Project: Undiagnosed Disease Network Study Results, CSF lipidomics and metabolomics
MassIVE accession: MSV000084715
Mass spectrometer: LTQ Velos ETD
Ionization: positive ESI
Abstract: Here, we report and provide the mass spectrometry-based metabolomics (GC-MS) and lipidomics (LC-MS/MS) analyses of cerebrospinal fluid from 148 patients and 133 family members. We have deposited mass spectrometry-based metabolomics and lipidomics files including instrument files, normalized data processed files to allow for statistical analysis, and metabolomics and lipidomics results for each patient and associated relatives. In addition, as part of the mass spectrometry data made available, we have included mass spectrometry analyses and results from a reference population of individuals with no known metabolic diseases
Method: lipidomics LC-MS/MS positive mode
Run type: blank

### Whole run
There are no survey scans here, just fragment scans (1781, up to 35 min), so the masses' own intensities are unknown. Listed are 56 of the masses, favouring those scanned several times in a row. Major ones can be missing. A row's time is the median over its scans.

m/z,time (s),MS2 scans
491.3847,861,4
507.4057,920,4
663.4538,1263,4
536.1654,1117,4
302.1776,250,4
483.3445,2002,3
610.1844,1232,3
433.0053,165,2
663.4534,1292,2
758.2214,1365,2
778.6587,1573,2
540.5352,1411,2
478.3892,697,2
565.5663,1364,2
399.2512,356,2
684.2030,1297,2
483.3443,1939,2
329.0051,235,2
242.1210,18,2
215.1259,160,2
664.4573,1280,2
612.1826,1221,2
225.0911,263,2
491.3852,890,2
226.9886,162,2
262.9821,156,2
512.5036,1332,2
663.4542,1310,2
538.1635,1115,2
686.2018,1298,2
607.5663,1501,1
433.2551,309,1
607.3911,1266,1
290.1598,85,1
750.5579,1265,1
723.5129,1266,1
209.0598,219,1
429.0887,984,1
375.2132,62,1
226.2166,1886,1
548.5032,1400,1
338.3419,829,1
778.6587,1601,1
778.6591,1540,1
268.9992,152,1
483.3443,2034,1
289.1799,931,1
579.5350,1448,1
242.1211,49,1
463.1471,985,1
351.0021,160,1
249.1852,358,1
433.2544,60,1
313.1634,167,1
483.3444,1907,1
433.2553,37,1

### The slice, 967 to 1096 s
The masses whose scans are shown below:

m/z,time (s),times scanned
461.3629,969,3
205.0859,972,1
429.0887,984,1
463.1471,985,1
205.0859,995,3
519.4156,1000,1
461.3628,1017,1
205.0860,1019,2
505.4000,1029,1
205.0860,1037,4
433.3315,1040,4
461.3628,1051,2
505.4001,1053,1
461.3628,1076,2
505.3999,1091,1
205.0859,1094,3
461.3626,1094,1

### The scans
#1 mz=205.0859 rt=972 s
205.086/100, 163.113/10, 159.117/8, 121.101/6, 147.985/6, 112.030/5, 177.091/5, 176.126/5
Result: Best ion formula, uncertain: C12H13O3+. This scan alone may not settle the call.

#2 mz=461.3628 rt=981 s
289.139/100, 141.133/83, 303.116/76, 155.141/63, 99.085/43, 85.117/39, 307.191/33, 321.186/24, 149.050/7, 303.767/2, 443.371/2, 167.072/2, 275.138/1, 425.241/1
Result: Best ion formula, uncertain: C29H49O4+. This scan alone may not settle the call. Much of the strong signal is not assigned to this ion.

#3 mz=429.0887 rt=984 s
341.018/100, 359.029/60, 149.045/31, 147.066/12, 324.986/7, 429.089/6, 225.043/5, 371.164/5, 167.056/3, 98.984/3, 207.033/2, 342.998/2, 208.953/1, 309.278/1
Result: Likely siloxane background ion. Confidence 0.95.

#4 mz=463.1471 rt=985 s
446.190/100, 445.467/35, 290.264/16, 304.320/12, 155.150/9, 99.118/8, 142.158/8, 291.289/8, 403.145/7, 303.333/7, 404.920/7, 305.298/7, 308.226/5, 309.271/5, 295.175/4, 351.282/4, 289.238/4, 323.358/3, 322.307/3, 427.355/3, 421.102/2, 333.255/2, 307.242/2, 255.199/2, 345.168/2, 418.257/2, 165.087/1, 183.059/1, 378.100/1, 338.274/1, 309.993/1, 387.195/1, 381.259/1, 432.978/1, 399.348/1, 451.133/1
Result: By mass alone: 142.158 C9H20N+, 99.118 C7H15+.

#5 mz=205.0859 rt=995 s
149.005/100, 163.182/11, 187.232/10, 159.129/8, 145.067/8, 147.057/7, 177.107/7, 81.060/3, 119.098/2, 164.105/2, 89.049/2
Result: Composition C12H13O3+; not identified further. This scan alone may not settle the call. Much of the strong signal is not assigned to this ion.

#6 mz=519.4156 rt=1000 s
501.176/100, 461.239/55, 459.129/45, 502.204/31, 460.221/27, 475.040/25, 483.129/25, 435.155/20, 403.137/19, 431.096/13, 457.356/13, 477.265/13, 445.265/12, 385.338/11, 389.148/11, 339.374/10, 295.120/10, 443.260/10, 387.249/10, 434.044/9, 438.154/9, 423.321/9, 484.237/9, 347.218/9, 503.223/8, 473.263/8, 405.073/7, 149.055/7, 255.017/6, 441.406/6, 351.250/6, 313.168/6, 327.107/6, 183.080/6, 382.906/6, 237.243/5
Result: Best ion formula, uncertain: C31H55N2O4+. This scan alone may not settle the call. Much of the strong signal is not assigned to this ion.

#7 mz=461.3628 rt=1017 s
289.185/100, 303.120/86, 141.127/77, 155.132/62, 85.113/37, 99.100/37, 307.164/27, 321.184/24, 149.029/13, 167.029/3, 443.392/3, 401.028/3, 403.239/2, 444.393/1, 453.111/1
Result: Best ion formula, uncertain: C29H49O4+. This scan alone may not settle the call. Much of the strong signal is not assigned to this ion.

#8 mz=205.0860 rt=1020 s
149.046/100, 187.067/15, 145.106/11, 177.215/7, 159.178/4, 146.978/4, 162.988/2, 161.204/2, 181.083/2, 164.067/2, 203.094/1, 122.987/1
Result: Best ion formula, uncertain: C12H13O3+. This scan alone may not settle the call. Much of the strong signal is not assigned to this ion.

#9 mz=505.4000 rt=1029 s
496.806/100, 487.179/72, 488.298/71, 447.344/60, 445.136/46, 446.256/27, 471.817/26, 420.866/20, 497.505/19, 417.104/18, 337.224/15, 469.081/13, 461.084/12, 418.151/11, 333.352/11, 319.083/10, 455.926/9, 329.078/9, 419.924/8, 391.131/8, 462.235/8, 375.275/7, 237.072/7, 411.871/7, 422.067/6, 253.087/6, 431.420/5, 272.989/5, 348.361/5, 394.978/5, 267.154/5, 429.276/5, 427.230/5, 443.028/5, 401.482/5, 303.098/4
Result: Best ion formula, uncertain: C30H53N2O4+. This scan alone may not settle the call. Much of the strong signal is not assigned to this ion.

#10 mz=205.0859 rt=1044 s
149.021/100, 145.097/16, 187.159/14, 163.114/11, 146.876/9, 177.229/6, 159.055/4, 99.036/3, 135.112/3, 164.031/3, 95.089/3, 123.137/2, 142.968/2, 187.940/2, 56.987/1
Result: Best ion formula, uncertain: C12H13O3+. This scan alone may not settle the call. Much of the strong signal is not assigned to this ion.

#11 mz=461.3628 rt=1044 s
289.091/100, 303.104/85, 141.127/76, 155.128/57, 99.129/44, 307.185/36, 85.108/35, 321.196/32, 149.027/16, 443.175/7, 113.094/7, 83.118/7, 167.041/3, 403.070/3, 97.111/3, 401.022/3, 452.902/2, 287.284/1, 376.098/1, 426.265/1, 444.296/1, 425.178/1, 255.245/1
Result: Best ion formula, uncertain: C29H49O4+. This scan alone may not settle the call. Much of the strong signal is not assigned to this ion.

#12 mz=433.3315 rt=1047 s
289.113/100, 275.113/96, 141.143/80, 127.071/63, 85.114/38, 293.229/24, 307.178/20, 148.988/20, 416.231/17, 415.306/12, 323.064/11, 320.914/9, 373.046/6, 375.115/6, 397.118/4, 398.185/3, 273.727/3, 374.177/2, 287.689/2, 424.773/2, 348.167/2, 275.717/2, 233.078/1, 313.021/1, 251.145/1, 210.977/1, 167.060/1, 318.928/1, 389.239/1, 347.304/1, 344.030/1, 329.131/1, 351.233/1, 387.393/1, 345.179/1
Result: Best ion formula, uncertain: C27H45O4+. This scan alone may not settle the call. Much of the strong signal is not assigned to this ion.

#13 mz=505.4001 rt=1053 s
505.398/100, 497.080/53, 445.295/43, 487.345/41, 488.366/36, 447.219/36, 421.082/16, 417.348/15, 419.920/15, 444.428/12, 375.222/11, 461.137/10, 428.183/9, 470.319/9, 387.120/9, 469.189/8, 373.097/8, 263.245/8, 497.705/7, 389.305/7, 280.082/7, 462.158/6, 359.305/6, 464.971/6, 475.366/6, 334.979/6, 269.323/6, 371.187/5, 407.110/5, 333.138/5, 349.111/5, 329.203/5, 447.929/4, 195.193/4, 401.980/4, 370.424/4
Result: Best ion formula, uncertain: C30H53N2O4+. This scan alone may not settle the call. Much of the strong signal is not assigned to this ion.

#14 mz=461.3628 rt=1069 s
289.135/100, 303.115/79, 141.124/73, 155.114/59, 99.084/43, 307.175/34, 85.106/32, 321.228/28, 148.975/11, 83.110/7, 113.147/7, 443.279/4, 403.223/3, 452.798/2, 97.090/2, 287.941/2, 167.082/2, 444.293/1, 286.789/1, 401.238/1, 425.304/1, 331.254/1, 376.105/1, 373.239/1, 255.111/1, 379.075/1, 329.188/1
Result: Best ion formula, uncertain: C29H49O4+. This scan alone may not settle the call. Much of the strong signal is not assigned to this ion.

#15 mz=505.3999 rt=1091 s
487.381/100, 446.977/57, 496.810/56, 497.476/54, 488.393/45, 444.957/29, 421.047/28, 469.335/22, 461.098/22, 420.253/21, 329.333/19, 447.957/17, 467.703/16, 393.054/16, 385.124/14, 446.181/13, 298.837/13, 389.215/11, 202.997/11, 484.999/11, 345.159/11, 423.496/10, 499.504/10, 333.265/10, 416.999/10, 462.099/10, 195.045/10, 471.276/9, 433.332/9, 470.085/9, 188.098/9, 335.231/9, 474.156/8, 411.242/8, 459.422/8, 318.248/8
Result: Best ion formula, uncertain: C30H53N2O4+. This scan alone may not settle the call. Much of the strong signal is not assigned to this ion.

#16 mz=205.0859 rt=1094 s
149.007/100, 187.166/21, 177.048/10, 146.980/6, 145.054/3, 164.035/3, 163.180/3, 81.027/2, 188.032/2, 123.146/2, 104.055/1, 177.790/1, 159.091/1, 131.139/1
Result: Best ion formula, uncertain: C12H13O3+. This scan alone may not settle the call. Much of the strong signal is not assigned to this ion.

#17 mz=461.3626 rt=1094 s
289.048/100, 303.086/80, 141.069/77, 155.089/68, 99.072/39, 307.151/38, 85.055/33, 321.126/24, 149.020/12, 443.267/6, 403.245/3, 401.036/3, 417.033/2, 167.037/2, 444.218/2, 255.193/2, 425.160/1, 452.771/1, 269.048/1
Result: Composition C29H49O4+; not identified further. This scan alone may not settle the call. Much of the strong signal is not assigned to this ion.

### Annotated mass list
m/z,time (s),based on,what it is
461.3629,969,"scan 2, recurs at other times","tentatively C29H49O4+ (the spectrum may be mixed) (perhaps background, or a peak's tail)"
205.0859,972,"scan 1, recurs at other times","tentatively C12H13O3+ (perhaps background, or a peak's tail)"
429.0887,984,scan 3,probably a siloxane background ion
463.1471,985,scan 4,no label
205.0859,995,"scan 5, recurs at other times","probably C12H13O3+ (the spectrum may be mixed) (perhaps background, or a peak's tail)"
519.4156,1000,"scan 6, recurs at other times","tentatively C31H55N2O4+ (the spectrum may be mixed) (perhaps background, or a peak's tail)"
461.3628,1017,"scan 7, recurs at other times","tentatively C29H49O4+ (the spectrum may be mixed) (perhaps background, or a peak's tail)"
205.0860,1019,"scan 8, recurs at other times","tentatively C12H13O3+ (the spectrum may be mixed) (perhaps background, or a peak's tail)"
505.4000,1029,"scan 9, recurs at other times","tentatively C30H53N2O4+ (the spectrum may be mixed) (perhaps background, or a peak's tail)"
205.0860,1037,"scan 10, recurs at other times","tentatively C12H13O3+ (the spectrum may be mixed) (perhaps background, or a peak's tail)"
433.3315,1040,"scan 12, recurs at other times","tentatively C27H45O4+ (the spectrum may be mixed) (perhaps background, or a peak's tail)"
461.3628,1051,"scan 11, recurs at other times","tentatively C29H49O4+ (the spectrum may be mixed) (perhaps background, or a peak's tail)"
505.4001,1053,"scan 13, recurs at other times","tentatively C30H53N2O4+ (the spectrum may be mixed) (perhaps background, or a peak's tail)"
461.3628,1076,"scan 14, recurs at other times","tentatively C29H49O4+ (the spectrum may be mixed) (perhaps background, or a peak's tail)"
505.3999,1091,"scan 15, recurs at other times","tentatively C30H53N2O4+ (the spectrum may be mixed) (perhaps background, or a peak's tail)"
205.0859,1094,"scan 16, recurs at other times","tentatively C12H13O3+ (the spectrum may be mixed) (perhaps background, or a peak's tail)"
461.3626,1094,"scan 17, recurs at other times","probably C29H49O4+ (the spectrum may be mixed) (perhaps background, or a peak's tail)"